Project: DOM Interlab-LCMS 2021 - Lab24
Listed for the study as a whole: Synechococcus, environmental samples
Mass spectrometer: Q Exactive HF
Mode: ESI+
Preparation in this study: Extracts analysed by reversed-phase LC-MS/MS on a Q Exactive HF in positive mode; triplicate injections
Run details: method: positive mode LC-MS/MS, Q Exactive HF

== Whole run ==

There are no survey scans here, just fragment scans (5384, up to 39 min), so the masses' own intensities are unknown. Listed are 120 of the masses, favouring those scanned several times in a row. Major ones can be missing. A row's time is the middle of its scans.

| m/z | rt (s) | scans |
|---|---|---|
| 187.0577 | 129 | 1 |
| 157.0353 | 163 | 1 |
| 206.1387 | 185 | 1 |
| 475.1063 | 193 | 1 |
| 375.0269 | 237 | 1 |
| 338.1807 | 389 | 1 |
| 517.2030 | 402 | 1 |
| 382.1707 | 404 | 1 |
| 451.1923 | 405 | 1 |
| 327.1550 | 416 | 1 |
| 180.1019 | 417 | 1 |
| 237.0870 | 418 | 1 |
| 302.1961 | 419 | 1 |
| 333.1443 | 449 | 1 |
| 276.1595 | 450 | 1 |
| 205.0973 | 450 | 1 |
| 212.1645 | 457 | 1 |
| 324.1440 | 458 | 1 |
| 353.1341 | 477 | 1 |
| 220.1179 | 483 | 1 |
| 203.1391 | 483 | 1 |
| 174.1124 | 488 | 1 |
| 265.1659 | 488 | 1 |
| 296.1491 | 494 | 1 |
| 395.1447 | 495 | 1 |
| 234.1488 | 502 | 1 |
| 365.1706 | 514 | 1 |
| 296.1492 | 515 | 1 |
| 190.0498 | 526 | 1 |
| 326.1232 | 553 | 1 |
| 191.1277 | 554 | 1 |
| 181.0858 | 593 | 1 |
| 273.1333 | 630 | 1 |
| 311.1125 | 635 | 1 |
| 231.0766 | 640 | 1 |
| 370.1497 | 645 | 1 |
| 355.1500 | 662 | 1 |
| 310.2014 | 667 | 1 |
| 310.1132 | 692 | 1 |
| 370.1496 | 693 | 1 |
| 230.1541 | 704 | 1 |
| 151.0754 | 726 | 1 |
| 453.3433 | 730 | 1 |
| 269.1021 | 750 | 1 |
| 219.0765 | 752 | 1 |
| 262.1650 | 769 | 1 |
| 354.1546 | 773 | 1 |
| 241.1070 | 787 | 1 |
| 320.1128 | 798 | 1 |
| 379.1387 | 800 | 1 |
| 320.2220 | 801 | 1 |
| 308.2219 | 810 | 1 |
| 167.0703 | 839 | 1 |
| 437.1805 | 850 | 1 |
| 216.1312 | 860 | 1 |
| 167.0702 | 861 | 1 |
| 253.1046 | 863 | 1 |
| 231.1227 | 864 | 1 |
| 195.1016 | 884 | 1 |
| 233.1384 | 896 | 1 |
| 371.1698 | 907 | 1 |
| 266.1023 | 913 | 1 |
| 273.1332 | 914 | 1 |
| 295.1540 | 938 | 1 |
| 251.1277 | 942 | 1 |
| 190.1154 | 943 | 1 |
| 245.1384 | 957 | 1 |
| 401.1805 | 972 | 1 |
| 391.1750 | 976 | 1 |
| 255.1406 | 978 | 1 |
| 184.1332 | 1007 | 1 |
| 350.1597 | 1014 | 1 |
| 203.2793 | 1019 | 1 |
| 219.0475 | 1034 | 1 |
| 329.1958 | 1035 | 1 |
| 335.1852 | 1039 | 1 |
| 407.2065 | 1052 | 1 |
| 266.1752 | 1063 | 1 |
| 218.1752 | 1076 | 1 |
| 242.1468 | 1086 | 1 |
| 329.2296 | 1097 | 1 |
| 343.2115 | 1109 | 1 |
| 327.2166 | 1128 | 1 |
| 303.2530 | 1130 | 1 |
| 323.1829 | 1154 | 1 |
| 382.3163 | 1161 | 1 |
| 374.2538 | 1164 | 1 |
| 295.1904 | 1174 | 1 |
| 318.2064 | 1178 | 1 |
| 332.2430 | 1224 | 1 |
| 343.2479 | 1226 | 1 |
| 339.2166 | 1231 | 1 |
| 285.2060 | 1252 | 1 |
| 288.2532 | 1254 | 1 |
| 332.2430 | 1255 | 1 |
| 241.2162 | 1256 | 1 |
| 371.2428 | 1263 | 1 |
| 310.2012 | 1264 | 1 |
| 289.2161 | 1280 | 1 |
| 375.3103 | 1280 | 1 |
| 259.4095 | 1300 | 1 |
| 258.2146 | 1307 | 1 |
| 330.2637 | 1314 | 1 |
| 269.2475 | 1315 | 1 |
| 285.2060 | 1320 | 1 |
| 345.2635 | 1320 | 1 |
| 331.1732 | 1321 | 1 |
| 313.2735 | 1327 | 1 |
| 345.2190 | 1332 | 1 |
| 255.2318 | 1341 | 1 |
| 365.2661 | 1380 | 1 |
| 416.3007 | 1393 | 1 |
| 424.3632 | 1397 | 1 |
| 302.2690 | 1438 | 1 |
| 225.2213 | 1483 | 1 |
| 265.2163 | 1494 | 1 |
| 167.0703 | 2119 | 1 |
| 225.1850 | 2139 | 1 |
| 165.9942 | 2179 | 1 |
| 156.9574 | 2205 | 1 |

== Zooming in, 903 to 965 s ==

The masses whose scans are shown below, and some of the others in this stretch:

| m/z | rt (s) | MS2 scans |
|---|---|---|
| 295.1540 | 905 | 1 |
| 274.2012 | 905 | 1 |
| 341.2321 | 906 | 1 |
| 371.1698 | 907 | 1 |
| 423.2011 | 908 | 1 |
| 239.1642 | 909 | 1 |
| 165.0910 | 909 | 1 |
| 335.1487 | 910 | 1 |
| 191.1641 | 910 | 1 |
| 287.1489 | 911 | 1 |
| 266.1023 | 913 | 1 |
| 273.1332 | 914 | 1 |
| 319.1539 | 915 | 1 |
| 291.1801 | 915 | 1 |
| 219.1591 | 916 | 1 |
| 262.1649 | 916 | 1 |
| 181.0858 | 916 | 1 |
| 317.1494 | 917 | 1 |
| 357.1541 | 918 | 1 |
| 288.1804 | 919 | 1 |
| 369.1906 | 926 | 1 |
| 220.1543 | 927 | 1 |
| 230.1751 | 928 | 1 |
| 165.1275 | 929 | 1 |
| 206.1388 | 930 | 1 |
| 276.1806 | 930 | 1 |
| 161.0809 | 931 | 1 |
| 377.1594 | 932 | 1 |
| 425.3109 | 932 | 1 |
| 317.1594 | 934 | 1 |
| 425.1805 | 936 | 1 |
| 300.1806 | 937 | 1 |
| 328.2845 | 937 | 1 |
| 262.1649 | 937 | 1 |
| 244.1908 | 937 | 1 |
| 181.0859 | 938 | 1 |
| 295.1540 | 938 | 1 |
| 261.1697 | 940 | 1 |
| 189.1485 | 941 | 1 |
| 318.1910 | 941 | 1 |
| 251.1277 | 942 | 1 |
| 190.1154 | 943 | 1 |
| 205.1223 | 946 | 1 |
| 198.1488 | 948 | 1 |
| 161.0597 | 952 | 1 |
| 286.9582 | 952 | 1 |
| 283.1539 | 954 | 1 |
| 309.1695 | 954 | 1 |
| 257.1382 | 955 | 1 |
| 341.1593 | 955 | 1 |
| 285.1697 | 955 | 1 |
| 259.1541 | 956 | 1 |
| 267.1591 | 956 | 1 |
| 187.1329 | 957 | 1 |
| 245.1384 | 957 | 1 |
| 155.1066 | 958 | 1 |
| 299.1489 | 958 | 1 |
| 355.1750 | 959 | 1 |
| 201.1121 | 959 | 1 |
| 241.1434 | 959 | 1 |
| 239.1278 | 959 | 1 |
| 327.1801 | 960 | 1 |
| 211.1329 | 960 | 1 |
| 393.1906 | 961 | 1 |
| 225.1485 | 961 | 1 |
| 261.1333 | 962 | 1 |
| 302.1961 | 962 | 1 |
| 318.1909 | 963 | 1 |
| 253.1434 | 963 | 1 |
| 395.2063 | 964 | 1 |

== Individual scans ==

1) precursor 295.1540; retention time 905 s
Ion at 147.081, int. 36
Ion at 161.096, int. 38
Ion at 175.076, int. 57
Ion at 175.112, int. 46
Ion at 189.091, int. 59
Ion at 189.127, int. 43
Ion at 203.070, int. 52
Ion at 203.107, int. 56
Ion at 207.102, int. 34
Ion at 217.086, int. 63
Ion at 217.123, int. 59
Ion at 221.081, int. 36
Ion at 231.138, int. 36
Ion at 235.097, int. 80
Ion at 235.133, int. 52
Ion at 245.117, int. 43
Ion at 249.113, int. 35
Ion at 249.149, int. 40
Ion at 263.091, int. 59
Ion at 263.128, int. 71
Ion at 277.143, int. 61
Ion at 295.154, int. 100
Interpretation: Composition C16H23O5+; not identified further.
Peak assignments: 295.154 = C16H23O5+ precursor | 277.143 = C16H21O4+ loss of H2O | 263.128 = C15H19O4+ loss of CH4O | 249.149 = C15H21O3+ loss of CH2O2 | 249.113 = C14H17O4+ loss of C2H6O | 245.117 = C15H17O3+ | 235.133 = C14H19O3+ loss of C2H4O2 | 235.097 = C13H15O4+ loss of C3H8O | 231.138 = C15H19O2+ loss of CH2O2 + H2O | 221.081 = C12H13O4+ loss of C4H10O | 217.123 = C14H17O2+ loss of C2H6O3 | 217.086 = C13H13O3+ | 207.102 = C12H15O3+ loss of C4H8O2 | 203.107 = C13H15O2+ loss of C3H8O3 | 189.127 = C13H17O+ | 189.091 = C12H13O2+ | 175.112 = C12H15O+ | 175.076 = C11H11O2+ | 161.096 = C11H13O+ | 147.081 = C10H11O+

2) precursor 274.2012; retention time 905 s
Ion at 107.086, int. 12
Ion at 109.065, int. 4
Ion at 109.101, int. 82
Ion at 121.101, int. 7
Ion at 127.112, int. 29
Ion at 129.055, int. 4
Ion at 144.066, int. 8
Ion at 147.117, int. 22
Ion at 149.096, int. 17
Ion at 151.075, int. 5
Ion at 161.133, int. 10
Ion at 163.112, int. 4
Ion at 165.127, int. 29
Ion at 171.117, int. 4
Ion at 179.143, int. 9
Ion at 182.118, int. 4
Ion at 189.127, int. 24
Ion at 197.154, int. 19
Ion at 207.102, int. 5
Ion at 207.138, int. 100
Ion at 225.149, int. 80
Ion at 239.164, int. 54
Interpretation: Composition C14H28NO4+; not identified further.
Peak assignments: 239.164 = C14H23O3+ loss of H2O + NH3 | 225.149 = C13H21O3+ | 207.138 = C13H19O2+ | 197.154 = C12H21O2+ loss of C2H7NO2 | 189.127 = C13H17O+ | 179.143 = C12H19O+ | 171.117 = C13H15+ | 165.127 = C11H17O+ | 161.133 = C12H17+ | 149.096 = C10H13O+ | 147.117 = C11H15+ | 129.055 = C6H9O3+ | 127.112 = C8H15O+ | 121.101 = C9H13+ | 109.101 = C8H13+ | 107.086 = C8H11+

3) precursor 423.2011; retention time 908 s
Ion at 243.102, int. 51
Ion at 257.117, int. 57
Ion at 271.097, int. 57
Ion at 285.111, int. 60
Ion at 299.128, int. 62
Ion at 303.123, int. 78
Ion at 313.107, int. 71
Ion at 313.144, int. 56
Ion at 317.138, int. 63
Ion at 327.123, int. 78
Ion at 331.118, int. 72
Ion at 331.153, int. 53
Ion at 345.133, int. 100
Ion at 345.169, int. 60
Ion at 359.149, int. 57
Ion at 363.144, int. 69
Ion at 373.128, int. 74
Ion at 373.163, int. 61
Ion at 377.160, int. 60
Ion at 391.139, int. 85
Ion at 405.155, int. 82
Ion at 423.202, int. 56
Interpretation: C22H31O8+; most likely C22H30O8 as [M+H]+. No structure assigned.
Peak assignments: 423.202 = C22H31O8+ precursor | 377.160 = C20H25O7+ loss of C2H6O | 363.144 = C19H23O7+ loss of C3H8O | 359.149 = C20H23O6+ | 345.169 = C20H25O5+ loss of C2H6O3 | 345.133 = C19H21O6+ | 331.153 = C19H23O5+ loss of C3H8O3 | 327.123 = C19H19O5+ | 317.138 = C18H21O5+ | 313.144 = C19H21O4+ | 303.123 = C17H19O5+ | 257.117 = C16H17O3+ | 243.102 = C15H15O3+

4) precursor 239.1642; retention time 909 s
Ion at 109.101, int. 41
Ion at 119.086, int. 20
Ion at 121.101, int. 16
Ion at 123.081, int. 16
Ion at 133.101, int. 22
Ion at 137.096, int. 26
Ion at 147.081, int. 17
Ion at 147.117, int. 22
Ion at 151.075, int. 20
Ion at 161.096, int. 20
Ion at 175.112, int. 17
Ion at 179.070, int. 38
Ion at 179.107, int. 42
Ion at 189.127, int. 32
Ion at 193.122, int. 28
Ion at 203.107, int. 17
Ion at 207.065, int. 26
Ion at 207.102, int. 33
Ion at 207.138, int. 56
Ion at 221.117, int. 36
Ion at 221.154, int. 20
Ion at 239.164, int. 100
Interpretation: Composition C14H23O3+; not identified further.
Peak assignments: 239.164 = C14H23O3+ precursor | 221.154 = C14H21O2+ loss of H2O | 207.138 = C13H19O2+ loss of CH4O | 193.122 = C12H17O2+ loss of C2H6O | 189.127 = C13H17O+ | 179.107 = C11H15O2+ loss of C3H8O | 175.112 = C12H15O+ | 161.096 = C11H13O+ | 151.075 = C9H11O2+ loss of C5H12O | 147.117 = C11H15+ loss of C3H8O3 | 137.096 = C9H13O+ | 133.101 = C10H13+ | 123.081 = C8H11O+ | 121.101 = C9H13+ | 119.086 = C9H11+ | 109.101 = C8H13+

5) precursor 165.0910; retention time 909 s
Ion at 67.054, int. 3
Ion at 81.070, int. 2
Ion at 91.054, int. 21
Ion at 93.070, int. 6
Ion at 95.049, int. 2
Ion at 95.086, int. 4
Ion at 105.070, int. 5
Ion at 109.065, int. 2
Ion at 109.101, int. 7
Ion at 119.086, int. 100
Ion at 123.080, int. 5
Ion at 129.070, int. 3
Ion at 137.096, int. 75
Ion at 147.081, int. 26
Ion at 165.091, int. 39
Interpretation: Composition C10H13O2+; not identified further.
Peak assignments: 165.091 = C10H13O2+ precursor | 147.081 = C10H11O+ loss of H2O | 137.096 = C9H13O+ loss of CO | 123.080 = C8H11O+ loss of C2H2O | 119.086 = C9H11+ loss of CH2O2 | 109.101 = C8H13+ loss of C2O2 | 105.070 = C8H9+ loss of C2H4O2 | 93.070 = C7H9+ loss of C3H4O2 | 91.054 = C7H7+ loss of C3H6O2

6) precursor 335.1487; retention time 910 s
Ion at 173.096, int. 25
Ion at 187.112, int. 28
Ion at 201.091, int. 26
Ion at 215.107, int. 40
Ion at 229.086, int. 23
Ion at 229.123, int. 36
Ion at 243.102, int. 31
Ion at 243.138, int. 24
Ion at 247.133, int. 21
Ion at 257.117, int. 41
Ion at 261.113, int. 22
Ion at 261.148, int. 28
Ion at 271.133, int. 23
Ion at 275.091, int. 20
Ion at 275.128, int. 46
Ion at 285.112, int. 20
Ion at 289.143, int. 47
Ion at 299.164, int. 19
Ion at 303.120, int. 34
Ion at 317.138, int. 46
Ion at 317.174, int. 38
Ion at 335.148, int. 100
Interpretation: Composition C18H23O6+; not identified further.
Peak assignments: 335.148 = C18H23O6+ precursor | 317.138 = C18H21O5+ loss of H2O | 289.143 = C17H21O4+ loss of CH2O2 | 285.112 = C17H17O4+ | 275.128 = C16H19O4+ loss of C2H4O2 | 275.091 = C15H15O5+ loss of C3H8O | 271.133 = C17H19O3+ loss of CH2O2 + H2O | 261.148 = C16H21O3+ loss of C2H2O3 | 261.113 = C15H17O4+ loss of C3H6O2 | 257.117 = C16H17O3+ loss of C2H6O3 | 247.133 = C15H19O3+ loss of C3H4O3 | 243.138 = C16H19O2+ loss of C2H4O4 | 243.102 = C15H15O3+ loss of C3H8O3 | 229.123 = C15H17O2+ | 229.086 = C14H13O3+ | 215.107 = C14H15O2+ | 201.091 = C13H13O2+ | 187.112 = C13H15O+ | 173.096 = C12H13O+

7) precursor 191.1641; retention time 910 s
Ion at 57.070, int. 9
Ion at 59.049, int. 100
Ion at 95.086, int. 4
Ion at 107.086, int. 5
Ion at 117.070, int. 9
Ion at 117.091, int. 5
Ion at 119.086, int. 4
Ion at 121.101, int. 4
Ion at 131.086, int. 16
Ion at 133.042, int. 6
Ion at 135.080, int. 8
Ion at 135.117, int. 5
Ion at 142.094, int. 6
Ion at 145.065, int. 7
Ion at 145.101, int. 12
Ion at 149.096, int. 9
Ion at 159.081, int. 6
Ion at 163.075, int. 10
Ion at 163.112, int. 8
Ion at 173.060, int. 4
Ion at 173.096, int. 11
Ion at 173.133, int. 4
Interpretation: C10H23O3+; most likely C10H22O3 as [M+H]+. No structure assigned. Likely class: Organooxygen compounds.
Peak assignments: 121.101 = C9H13+ | 117.091 = C6H13O2+ loss of C4H10O | 107.086 = C8H11+ | 95.086 = C7H11+ | 59.049 = C3H7O+ | 57.070 = C4H9+

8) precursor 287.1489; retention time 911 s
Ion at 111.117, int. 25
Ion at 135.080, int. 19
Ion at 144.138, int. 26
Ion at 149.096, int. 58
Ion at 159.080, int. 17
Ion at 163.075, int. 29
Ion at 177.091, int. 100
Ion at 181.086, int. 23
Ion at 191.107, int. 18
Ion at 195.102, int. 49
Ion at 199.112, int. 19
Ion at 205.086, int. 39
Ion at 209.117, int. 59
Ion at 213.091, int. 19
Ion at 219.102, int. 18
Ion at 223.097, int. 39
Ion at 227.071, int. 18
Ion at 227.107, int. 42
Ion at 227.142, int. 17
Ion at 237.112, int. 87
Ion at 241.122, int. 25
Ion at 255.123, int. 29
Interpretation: C14H23O6+; most likely C14H22O6 as [M+H]+. No structure assigned.
Peak assignments: 255.123 = C13H19O5+ loss of CH4O | 237.112 = C13H17O4+ | 223.097 = C12H15O4+ | 219.102 = C13H15O3+ | 209.117 = C12H17O3+ loss of C2H6O3 | 205.086 = C12H13O3+ | 195.102 = C11H15O3+ loss of C3H8O3 | 191.107 = C12H15O2+ | 181.086 = C10H13O3+ | 177.091 = C11H13O2+ | 159.080 = C11H11O+ | 149.096 = C10H13O+ | 135.080 = C9H11O+ | 111.117 = C8H15+

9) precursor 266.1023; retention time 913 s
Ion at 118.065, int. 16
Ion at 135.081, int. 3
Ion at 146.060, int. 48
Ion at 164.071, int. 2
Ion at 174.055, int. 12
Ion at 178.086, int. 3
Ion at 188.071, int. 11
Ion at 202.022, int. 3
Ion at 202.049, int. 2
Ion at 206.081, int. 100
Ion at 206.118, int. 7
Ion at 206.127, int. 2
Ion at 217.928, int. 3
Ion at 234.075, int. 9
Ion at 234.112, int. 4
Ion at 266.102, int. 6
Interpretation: C13H16NO5+; most likely C13H15NO5 as [M+H]+. No structure assigned. Likely class: Carboxylic acids and derivatives.
Structure candidates for C13H15NO5 [M+H]+, most likely first: COC(=O)C(=O)NC(Cc1ccccc1)C(=O)OC: 0.33 | something else: 0.67
Peak assignments: 266.102 = C13H16NO5+ precursor | 206.081 = C11H12NO3+ loss of C2H4O2 | 188.071 = C11H10NO2+ loss of C2H6O3 | 174.055 = C10H8NO2+ loss of C3H8O3 | 146.060 = C9H8NO+ | 118.065 = C8H8N+

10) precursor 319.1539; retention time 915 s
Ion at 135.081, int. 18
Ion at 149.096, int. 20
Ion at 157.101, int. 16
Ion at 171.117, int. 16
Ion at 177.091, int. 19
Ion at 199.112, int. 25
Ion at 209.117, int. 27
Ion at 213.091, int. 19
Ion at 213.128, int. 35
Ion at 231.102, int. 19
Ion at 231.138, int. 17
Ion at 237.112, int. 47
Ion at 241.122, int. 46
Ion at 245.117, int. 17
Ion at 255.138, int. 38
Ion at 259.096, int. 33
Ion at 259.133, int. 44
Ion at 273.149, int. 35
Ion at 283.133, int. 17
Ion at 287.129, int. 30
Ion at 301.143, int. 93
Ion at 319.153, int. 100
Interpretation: Composition C18H23O5+; not identified further.
Peak assignments: 319.153 = C18H23O5+ precursor | 301.143 = C18H21O4+ loss of H2O | 287.129 = C17H19O4+ loss of CH4O | 283.133 = C18H19O3+ loss of 2 H2O | 273.149 = C17H21O3+ loss of CH2O2 | 259.133 = C16H19O3+ loss of C2H4O2 | 259.096 = C15H15O4+ loss of C3H8O | 255.138 = C17H19O2+ loss of CH2O2 + H2O | 245.117 = C15H17O3+ loss of C3H6O2 | 241.122 = C16H17O2+ loss of C2H6O3 | 237.112 = C13H17O4+ loss of C5H6O | 231.138 = C15H19O2+ loss of C3H4O3 | 231.102 = C14H15O3+ loss of C4H8O2 | 213.128 = C15H17O+ | 213.091 = C14H13O2+ | 209.117 = C12H17O3+ | 199.112 = C14H15O+ | 177.091 = C11H13O2+ | 171.117 = C13H15+ | 157.101 = C12H13+ | 149.096 = C10H13O+ | 135.081 = C9H11O+

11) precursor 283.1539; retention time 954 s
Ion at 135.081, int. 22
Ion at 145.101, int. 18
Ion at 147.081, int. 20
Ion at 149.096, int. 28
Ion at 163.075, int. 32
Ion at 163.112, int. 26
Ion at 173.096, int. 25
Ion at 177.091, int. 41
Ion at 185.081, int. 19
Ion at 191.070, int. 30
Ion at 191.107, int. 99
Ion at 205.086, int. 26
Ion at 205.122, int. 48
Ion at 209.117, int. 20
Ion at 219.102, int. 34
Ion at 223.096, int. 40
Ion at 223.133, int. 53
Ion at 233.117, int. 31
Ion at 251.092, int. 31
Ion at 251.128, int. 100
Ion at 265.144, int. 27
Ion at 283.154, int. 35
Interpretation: Composition C15H23O5+; not identified further.
Peak assignments: 283.154 = C15H23O5+ precursor | 265.144 = C15H21O4+ loss of H2O | 251.128 = C14H19O4+ loss of CH4O | 233.117 = C14H17O3+ | 223.133 = C13H19O3+ loss of C2H4O2 | 223.096 = C12H15O4+ loss of C3H8O | 219.102 = C13H15O3+ | 209.117 = C12H17O3+ loss of C3H6O2 | 205.122 = C13H17O2+ loss of C2H6O3 | 205.086 = C12H13O3+ | 191.107 = C12H15O2+ loss of C3H8O3 | 185.081 = C9H13O4+ loss of C6H10O | 177.091 = C11H13O2+ | 173.096 = C12H13O+ | 163.112 = C11H15O+ | 163.075 = C10H11O2+ | 149.096 = C10H13O+ | 147.081 = C10H11O+ | 145.101 = C11H13+ | 135.081 = C9H11O+

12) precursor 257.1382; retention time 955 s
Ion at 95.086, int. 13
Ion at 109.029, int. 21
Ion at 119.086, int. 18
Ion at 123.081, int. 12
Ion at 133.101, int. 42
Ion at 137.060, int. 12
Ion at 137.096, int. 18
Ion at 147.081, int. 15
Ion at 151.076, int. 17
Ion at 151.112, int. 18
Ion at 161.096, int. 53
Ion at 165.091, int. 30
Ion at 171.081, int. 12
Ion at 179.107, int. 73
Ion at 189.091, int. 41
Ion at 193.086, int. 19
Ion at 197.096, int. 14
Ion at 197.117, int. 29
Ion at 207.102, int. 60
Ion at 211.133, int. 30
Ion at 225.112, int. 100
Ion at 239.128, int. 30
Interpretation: Composition C13H21O5+; not identified further.
Peak assignments: 239.128 = C13H19O4+ loss of H2O | 225.112 = C12H17O4+ loss of CH4O | 211.133 = C12H19O3+ loss of CH2O2 | 207.102 = C12H15O3+ | 197.117 = C11H17O3+ loss of C2H4O2 | 193.086 = C11H13O3+ | 189.091 = C12H13O2+ | 179.107 = C11H15O2+ loss of C2H6O3 | 171.081 = C12H11O+ | 165.091 = C10H13O2+ loss of C3H8O3 | 161.096 = C11H13O+ | 151.112 = C10H15O+ | 151.076 = C9H11O2+ | 147.081 = C10H11O+ | 137.096 = C9H13O+ | 137.060 = C8H9O2+ | 133.101 = C10H13+ | 123.081 = C8H11O+ | 119.086 = C9H11+ | 109.029 = C6H5O2+ | 95.086 = C7H11+

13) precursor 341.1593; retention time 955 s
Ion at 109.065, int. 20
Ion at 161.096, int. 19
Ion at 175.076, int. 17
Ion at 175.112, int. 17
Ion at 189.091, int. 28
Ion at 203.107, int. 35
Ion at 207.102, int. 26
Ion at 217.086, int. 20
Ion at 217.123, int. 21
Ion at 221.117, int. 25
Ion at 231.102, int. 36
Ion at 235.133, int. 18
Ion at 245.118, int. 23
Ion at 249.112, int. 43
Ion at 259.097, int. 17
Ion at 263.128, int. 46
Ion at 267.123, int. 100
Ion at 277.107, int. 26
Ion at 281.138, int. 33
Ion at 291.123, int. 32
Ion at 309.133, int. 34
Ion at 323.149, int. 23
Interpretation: C17H25O7+; most likely C17H24O7 as [M+H]+. No structure assigned.
Peak assignments: 323.149 = C17H23O6+ loss of H2O | 309.133 = C16H21O6+ loss of CH4O | 291.123 = C16H19O5+ | 281.138 = C15H21O5+ loss of C2H4O2 | 277.107 = C15H17O5+ | 267.123 = C14H19O5+ loss of C3H6O2 | 263.128 = C15H19O4+ loss of C2H6O3 | 259.097 = C15H15O4+ | 249.112 = C14H17O4+ loss of C3H8O3 | 245.118 = C15H17O3+ | 235.133 = C14H19O3+ | 231.102 = C14H15O3+ | 221.117 = C13H17O3+ | 217.123 = C14H17O2+ | 207.102 = C12H15O3+ | 203.107 = C13H15O2+ | 189.091 = C12H13O2+ | 175.112 = C12H15O+ | 175.076 = C11H11O2+ | 161.096 = C11H13O+ | 109.065 = C7H9O+

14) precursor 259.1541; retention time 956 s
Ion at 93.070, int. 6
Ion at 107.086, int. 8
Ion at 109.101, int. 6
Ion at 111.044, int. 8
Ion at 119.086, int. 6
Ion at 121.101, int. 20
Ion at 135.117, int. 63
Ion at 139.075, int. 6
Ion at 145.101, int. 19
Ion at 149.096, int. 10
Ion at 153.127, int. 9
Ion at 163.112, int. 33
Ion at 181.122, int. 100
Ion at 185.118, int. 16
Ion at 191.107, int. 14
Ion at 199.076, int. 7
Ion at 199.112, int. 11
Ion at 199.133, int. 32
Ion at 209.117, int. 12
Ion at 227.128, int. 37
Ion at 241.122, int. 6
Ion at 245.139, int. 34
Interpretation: C13H23O5+; most likely C13H22O5 as [M+H]+. No structure assigned.
Peak assignments: 245.139 = C12H21O5+ loss of CH2 | 227.128 = C12H19O4+ loss of CH4O | 209.117 = C12H17O3+ | 199.133 = C11H19O3+ loss of C2H4O2 | 191.107 = C12H15O2+ | 185.118 = C10H17O3+ loss of C3H6O2 | 181.122 = C11H17O2+ loss of C2H6O3 | 163.112 = C11H15O+ | 153.127 = C10H17O+ | 149.096 = C10H13O+ | 145.101 = C11H13+ | 139.075 = C8H11O2+ | 135.117 = C10H15+ | 121.101 = C9H13+ | 119.086 = C9H11+ | 111.044 = C6H7O2+ | 109.101 = C8H13+ | 107.086 = C8H11+ | 93.070 = C7H9+

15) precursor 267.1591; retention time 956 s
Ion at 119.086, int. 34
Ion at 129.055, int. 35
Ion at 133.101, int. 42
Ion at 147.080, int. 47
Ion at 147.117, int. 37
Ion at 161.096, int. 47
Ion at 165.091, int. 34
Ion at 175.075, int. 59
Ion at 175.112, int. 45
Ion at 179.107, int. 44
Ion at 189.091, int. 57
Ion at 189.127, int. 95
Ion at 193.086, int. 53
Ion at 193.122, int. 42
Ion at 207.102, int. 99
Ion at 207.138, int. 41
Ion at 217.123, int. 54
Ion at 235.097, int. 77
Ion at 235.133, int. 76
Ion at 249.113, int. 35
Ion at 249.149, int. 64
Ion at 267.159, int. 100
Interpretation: Composition C15H23O4+; not identified further.
Peak assignments: 267.159 = C15H23O4+ precursor | 249.149 = C15H21O3+ loss of H2O | 235.133 = C14H19O3+ loss of CH4O | 217.123 = C14H17O2+ | 207.138 = C13H19O2+ loss of C2H4O2 | 207.102 = C12H15O3+ loss of C3H8O | 193.122 = C12H17O2+ loss of C3H6O2 | 193.086 = C11H13O3+ loss of C4H10O | 189.127 = C13H17O+ loss of C2H6O3 | 189.091 = C12H13O2+ | 179.107 = C11H15O2+ loss of C4H8O2 | 175.112 = C12H15O+ loss of C3H8O3 | 165.091 = C10H13O2+ | 161.096 = C11H13O+ | 147.117 = C11H15+ | 147.080 = C10H11O+ | 133.101 = C10H13+ | 129.055 = C6H9O3+ | 119.086 = C9H11+

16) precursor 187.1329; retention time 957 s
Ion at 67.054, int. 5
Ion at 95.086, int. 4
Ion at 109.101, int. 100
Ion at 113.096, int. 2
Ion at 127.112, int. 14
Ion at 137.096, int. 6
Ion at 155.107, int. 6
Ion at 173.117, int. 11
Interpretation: C10H19O3+; most likely C10H18O3 as [M+H]+. No structure assigned.
Peak assignments: 173.117 = C9H17O3+ loss of CH2 | 155.107 = C9H15O2+ loss of CH4O | 137.096 = C9H13O+ | 127.112 = C8H15O+ loss of C2H4O2 | 109.101 = C8H13+ loss of C2H6O3 | 95.086 = C7H11+ loss of C3H8O3 | 67.054 = C5H7+

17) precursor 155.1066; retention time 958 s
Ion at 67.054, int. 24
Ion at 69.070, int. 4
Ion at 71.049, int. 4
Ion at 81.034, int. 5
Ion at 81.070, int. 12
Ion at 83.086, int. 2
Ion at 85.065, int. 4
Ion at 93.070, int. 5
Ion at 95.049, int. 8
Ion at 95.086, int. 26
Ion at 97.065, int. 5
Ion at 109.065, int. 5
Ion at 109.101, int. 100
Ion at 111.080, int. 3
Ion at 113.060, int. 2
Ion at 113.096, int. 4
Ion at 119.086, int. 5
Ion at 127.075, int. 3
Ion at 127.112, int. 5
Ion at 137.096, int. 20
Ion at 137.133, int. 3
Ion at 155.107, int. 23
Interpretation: Composition C9H15O2+; not identified further.
Peak assignments: 155.107 = C9H15O2+ precursor | 137.096 = C9H13O+ loss of H2O | 127.112 = C8H15O+ loss of CO | 119.086 = C9H11+ loss of 2 H2O | 109.101 = C8H13+ loss of CH2O2 | 109.065 = C7H9O+ loss of C2H6O | 97.065 = C6H9O+ loss of C3H6O | 95.086 = C7H11+ loss of C2H4O2 | 95.049 = C6H7O+ loss of C3H8O | 93.070 = C7H9+ loss of C2H6O2 | 81.070 = C6H9+ loss of C3H6O2 | 81.034 = C5H5O+ loss of C4H10O | 71.049 = C4H7O+ loss of C5H8O | 69.070 = C5H9+ loss of C4H6O2 | 67.054 = C5H7+ loss of C4H8O2

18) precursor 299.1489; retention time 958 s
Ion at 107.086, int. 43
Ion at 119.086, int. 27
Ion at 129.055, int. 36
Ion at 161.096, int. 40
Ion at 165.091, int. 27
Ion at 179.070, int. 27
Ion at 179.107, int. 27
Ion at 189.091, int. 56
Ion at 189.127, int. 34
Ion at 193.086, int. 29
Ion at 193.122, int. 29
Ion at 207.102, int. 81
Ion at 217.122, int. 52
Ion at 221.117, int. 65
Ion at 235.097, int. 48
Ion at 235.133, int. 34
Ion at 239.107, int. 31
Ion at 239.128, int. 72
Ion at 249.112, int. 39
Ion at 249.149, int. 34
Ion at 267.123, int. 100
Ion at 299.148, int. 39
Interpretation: C15H23O6+; most likely C15H22O6 as [M+H]+. No structure assigned.
Peak assignments: 299.148 = C15H23O6+ precursor | 267.123 = C14H19O5+ loss of CH4O | 249.112 = C14H17O4+ | 239.128 = C13H19O4+ loss of C2H4O2 | 235.133 = C14H19O3+ loss of CH2O2 + H2O | 235.097 = C13H15O4+ | 221.117 = C13H17O3+ loss of C2H6O3 | 217.122 = C14H17O2+ | 207.102 = C12H15O3+ loss of C3H8O3 | 193.122 = C12H17O2+ | 193.086 = C11H13O3+ | 189.127 = C13H17O+ | 189.091 = C12H13O2+ | 179.107 = C11H15O2+ | 179.070 = C10H11O3+ | 165.091 = C10H13O2+ | 161.096 = C11H13O+ | 129.055 = C6H9O3+ | 119.086 = C9H11+ | 107.086 = C8H11+

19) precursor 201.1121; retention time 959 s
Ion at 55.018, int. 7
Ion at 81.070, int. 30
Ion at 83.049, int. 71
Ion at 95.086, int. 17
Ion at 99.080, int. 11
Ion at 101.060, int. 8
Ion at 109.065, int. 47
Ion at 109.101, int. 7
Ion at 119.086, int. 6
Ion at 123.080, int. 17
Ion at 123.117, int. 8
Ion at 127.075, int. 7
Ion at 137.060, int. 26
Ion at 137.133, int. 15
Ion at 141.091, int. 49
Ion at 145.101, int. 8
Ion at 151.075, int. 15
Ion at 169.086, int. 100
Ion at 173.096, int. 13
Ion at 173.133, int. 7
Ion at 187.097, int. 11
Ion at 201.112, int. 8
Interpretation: Composition C10H17O4+; not identified further.
Peak assignments: 201.112 = C10H17O4+ precursor | 187.097 = C9H15O4+ loss of CH2 | 169.086 = C9H13O3+ loss of CH4O | 151.075 = C9H11O2+ | 141.091 = C8H13O2+ loss of C2H4O2 | 137.060 = C8H9O2+ | 127.075 = C7H11O2+ loss of C3H6O2 | 123.117 = C9H15+ loss of CH2O4 | 123.080 = C8H11O+ loss of C2H6O3 | 119.086 = C9H11+ | 109.101 = C8H13+ loss of C2H4O4 | 109.065 = C7H9O+ loss of C3H8O3 | 101.060 = C5H9O2+ | 99.080 = C6H11O+ | 95.086 = C7H11+ | 83.049 = C5H7O+ | 81.070 = C6H9+ | 55.018 = C3H3O+

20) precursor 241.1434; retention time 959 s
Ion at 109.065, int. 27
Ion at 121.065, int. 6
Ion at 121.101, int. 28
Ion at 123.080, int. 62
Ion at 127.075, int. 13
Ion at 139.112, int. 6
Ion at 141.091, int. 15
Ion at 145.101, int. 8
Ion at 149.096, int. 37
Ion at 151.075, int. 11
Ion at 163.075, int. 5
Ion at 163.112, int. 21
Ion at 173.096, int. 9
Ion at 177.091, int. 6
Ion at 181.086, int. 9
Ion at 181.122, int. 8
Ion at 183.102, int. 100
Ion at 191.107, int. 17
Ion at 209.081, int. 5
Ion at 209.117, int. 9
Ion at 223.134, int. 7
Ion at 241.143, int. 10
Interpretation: Composition C13H21O4+; not identified further.
Peak assignments: 241.143 = C13H21O4+ precursor | 223.134 = C13H19O3+ loss of H2O | 209.117 = C12H17O3+ loss of CH4O | 191.107 = C12H15O2+ | 183.102 = C10H15O3+ loss of C3H6O | 181.122 = C11H17O2+ loss of C2H4O2 | 181.086 = C10H13O3+ loss of C3H8O | 177.091 = C11H13O2+ | 173.096 = C12H13O+ | 163.112 = C11H15O+ loss of C2H6O3 | 163.075 = C10H11O2+ | 151.075 = C9H11O2+ loss of C4H10O2 | 149.096 = C10H13O+ loss of C3H8O3 | 145.101 = C11H13+ | 141.091 = C8H13O2+ | 139.112 = C9H15O+ | 127.075 = C7H11O2+ | 123.080 = C8H11O+ | 121.101 = C9H13+ | 121.065 = C8H9O+ | 109.065 = C7H9O+

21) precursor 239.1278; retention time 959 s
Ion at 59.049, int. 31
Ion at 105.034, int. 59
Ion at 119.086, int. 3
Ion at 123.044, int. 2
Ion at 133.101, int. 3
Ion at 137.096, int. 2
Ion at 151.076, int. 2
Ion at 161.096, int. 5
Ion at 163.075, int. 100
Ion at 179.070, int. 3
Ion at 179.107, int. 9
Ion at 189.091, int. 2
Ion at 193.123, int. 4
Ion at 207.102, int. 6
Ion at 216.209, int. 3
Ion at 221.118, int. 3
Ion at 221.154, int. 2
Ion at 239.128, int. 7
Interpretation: Composition C13H19O4+; not identified further. Likely class: Benzene and substituted derivatives.
Peak assignments: 239.128 = C13H19O4+ precursor | 207.102 = C12H15O3+ loss of CH4O | 179.107 = C11H15O2+ loss of C2H4O2 | 163.075 = C10H11O2+ loss of C3H8O2 | 161.096 = C11H13O+ loss of C2H6O3 | 105.034 = C7H5O+ | 59.049 = C3H7O+

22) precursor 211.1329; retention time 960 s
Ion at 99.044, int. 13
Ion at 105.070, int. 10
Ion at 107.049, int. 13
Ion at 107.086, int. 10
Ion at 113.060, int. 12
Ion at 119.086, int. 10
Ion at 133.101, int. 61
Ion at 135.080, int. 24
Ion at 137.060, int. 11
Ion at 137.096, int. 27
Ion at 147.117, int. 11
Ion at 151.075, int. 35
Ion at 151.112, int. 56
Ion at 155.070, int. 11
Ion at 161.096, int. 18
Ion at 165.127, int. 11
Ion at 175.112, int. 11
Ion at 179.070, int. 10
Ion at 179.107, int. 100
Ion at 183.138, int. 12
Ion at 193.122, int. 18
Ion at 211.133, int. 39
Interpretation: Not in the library, but it fragments like Methyl jasmonate (CCC=CCC1C(=O)CCC1CC(=O)OC) offset by -14.0157 = -CH2. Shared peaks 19, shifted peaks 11. Formula C12H18O3, [M+H]+. Probably one CH2 fewer (demethylated form or lower homolog); the site is not known. The formula is firmer than the structure.
Peak assignments: 211.133 = C12H19O3+ precursor | 193.122 = C12H17O2+ loss of H2O | 179.107 = C11H15O2+ loss of CH4O | 175.112 = C12H15O+ loss of 2 H2O | 165.127 = C11H17O+ loss of CH2O2 | 161.096 = C11H13O+ | 155.070 = C8H11O3+ loss of C4H8 | 151.112 = C10H15O+ loss of C2H4O2 | 151.075 = C9H11O2+ loss of C3H8O | 147.117 = C11H15+ loss of CH2O2 + H2O | 137.096 = C9H13O+ loss of C3H6O2 | 137.060 = C8H9O2+ loss of C4H10O | 135.080 = C9H11O+ loss of C3H8O2 | 133.101 = C10H13+ loss of C2H6O3 | 119.086 = C9H11+ loss of C3H8O3 | 107.086 = C8H11+ | 105.070 = C8H9+

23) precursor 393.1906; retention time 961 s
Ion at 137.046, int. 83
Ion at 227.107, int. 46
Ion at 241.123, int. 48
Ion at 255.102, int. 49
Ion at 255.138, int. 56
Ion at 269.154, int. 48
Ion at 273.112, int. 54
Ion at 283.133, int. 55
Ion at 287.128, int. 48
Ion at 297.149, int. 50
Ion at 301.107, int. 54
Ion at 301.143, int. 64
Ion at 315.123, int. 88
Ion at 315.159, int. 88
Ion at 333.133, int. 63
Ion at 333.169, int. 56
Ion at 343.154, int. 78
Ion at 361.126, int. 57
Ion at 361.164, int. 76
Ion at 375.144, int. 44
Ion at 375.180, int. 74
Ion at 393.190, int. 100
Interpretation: Composition C21H29O7+; not identified further.
Peak assignments: 393.190 = C21H29O7+ precursor | 375.180 = C21H27O6+ loss of H2O | 361.164 = C20H25O6+ loss of CH4O | 343.154 = C20H23O5+ | 333.133 = C18H21O6+ loss of C3H8O | 315.159 = C19H23O4+ loss of C2H6O3 | 315.123 = C18H19O5+ | 301.143 = C18H21O4+ loss of C3H8O3 | 297.149 = C19H21O3+ | 287.128 = C17H19O4+ | 283.133 = C18H19O3+ | 273.112 = C16H17O4+ | 269.154 = C18H21O2+ | 255.138 = C17H19O2+ | 241.123 = C16H17O2+ | 227.107 = C15H15O2+

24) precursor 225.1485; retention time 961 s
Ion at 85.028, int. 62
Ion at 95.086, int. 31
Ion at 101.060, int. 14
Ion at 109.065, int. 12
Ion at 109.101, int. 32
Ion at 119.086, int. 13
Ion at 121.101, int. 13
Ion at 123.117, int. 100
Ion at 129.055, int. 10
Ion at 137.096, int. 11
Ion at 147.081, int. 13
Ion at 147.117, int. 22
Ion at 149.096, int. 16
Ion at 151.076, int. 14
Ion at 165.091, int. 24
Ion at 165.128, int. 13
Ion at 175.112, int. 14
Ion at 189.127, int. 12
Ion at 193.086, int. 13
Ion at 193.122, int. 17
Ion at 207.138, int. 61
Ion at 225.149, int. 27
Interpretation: Composition C13H21O3+; not identified further.
Peak assignments: 225.149 = C13H21O3+ precursor | 207.138 = C13H19O2+ loss of H2O | 193.122 = C12H17O2+ loss of CH4O | 189.127 = C13H17O+ loss of 2 H2O | 175.112 = C12H15O+ | 165.128 = C11H17O+ loss of C2H4O2 | 165.091 = C10H13O2+ loss of C3H8O | 151.076 = C9H11O2+ loss of C4H10O | 149.096 = C10H13O+ loss of C3H8O2 | 147.117 = C11H15+ loss of C2H6O3 | 147.081 = C10H11O+ | 137.096 = C9H13O+ loss of C4H8O2 | 129.055 = C6H9O3+ loss of C7H12 | 123.117 = C9H15+ | 121.101 = C9H13+ | 119.086 = C9H11+ | 109.101 = C8H13+ | 109.065 = C7H9O+ | 101.060 = C5H9O2+ | 95.086 = C7H11+ | 85.028 = C4H5O2+

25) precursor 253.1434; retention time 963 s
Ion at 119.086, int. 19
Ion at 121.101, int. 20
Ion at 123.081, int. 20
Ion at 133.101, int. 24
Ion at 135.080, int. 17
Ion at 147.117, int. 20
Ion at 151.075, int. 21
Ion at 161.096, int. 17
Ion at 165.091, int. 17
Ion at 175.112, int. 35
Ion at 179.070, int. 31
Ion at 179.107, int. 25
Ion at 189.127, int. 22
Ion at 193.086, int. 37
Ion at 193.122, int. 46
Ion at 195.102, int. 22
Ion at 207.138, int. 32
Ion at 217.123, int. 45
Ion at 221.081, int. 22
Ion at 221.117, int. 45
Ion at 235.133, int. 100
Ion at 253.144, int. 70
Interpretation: Composition C14H21O4+; not identified further.
Peak assignments: 253.144 = C14H21O4+ precursor | 235.133 = C14H19O3+ loss of H2O | 221.117 = C13H17O3+ loss of CH4O | 217.123 = C14H17O2+ loss of 2 H2O | 207.138 = C13H19O2+ loss of CH2O2 | 195.102 = C11H15O3+ loss of C3H6O | 193.122 = C12H17O2+ loss of C2H4O2 | 193.086 = C11H13O3+ loss of C3H8O | 189.127 = C13H17O+ loss of CH2O2 + H2O | 179.107 = C11H15O2+ loss of C3H6O2 | 179.070 = C10H11O3+ loss of C4H10O | 175.112 = C12H15O+ loss of C2H6O3 | 165.091 = C10H13O2+ loss of C4H8O2 | 161.096 = C11H13O+ loss of C3H8O3 | 151.075 = C9H11O2+ | 147.117 = C11H15+ | 135.080 = C9H11O+ | 133.101 = C10H13+ | 123.081 = C8H11O+ | 121.101 = C9H13+ | 119.086 = C9H11+

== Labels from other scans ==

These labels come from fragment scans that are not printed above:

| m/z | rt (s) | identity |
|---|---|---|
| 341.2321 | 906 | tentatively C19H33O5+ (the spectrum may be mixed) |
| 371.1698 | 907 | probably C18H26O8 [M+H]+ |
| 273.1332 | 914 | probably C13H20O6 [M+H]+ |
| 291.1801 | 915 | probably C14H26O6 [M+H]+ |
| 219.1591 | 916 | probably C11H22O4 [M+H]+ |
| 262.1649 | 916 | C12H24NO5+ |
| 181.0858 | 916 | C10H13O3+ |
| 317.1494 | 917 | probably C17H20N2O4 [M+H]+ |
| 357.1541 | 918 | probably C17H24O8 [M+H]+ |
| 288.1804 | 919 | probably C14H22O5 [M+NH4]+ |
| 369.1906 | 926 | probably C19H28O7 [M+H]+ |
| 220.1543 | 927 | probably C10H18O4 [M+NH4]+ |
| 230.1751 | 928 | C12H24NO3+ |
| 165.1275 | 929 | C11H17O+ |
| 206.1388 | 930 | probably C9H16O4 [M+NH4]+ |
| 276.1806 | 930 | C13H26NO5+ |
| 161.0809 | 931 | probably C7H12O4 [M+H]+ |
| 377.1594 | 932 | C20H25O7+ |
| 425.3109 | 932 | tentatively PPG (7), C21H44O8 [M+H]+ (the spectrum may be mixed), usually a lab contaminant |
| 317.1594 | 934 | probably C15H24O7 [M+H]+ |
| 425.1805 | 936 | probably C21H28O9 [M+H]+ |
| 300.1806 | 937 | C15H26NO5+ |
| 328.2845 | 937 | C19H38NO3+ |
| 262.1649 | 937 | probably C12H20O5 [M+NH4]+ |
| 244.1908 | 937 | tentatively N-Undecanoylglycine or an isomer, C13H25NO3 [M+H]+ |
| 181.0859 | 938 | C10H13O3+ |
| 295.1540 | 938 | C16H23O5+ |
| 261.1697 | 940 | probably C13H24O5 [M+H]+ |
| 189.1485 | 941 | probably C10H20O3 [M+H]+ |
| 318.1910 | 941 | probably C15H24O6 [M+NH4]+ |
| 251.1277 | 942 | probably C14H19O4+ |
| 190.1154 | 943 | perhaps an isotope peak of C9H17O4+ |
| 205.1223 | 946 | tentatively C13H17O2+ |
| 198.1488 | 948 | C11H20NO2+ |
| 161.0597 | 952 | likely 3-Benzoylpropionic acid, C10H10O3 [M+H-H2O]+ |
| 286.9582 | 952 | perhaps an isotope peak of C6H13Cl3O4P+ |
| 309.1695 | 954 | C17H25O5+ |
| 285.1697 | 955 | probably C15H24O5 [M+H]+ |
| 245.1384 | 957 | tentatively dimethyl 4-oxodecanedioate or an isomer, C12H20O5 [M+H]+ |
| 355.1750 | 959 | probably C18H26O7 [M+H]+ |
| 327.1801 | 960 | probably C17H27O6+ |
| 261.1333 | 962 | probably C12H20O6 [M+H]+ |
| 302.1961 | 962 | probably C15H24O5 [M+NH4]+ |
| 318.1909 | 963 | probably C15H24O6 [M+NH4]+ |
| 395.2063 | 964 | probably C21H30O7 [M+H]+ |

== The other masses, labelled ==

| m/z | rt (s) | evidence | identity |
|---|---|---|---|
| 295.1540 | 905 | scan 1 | C16H23O5+ |
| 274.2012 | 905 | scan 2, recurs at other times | C14H28NO4+ (perhaps background, or a peak's tail) |
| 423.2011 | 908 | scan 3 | probably C22H30O8 [M+H]+ |
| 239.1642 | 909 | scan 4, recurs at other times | C14H23O3+ (perhaps background, or a peak's tail) |
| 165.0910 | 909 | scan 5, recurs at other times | C10H13O2+ (perhaps background, or a peak's tail) |
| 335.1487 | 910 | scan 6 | C18H23O6+ |
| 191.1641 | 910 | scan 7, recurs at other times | probably C10H22O3 [M+H]+ (perhaps background, or a peak's tail) |
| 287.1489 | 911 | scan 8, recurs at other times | probably C14H22O6 [M+H]+ (perhaps background, or a peak's tail) |
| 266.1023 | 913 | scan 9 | probably C13H15NO5 [M+H]+ |
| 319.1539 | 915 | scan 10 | C18H23O5+ |
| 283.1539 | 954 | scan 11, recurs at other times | C15H23O5+ (perhaps background, or a peak's tail) |
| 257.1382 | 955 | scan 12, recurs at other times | C13H21O5+ (perhaps background, or a peak's tail) |
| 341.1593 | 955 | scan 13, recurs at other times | probably C17H24O7 [M+H]+ (perhaps background, or a peak's tail) |
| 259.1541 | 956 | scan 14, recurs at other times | probably C13H22O5 [M+H]+ (perhaps background, or a peak's tail) |
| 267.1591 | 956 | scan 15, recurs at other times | C15H23O4+ (perhaps background, or a peak's tail) |
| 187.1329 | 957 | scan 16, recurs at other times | probably C10H18O3 [M+H]+ (perhaps background, or a peak's tail) |
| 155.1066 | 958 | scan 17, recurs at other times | C9H15O2+ (perhaps background, or a peak's tail) |
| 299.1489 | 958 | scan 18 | probably C15H22O6 [M+H]+ |
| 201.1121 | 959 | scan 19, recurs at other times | C10H17O4+ (perhaps background, or a peak's tail) |
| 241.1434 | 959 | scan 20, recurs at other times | C13H21O4+ (perhaps background, or a peak's tail) |
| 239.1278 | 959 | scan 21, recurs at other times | C13H19O4+ (perhaps background, or a peak's tail) |
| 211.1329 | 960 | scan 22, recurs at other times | probably C12H18O3 [M+H]+ (perhaps background, or a peak's tail) |
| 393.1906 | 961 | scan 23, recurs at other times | C21H29O7+ (perhaps background, or a peak's tail) |
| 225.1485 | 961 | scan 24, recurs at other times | C13H21O3+ (perhaps background, or a peak's tail) |
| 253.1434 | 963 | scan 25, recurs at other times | C14H21O4+ (perhaps background, or a peak's tail) |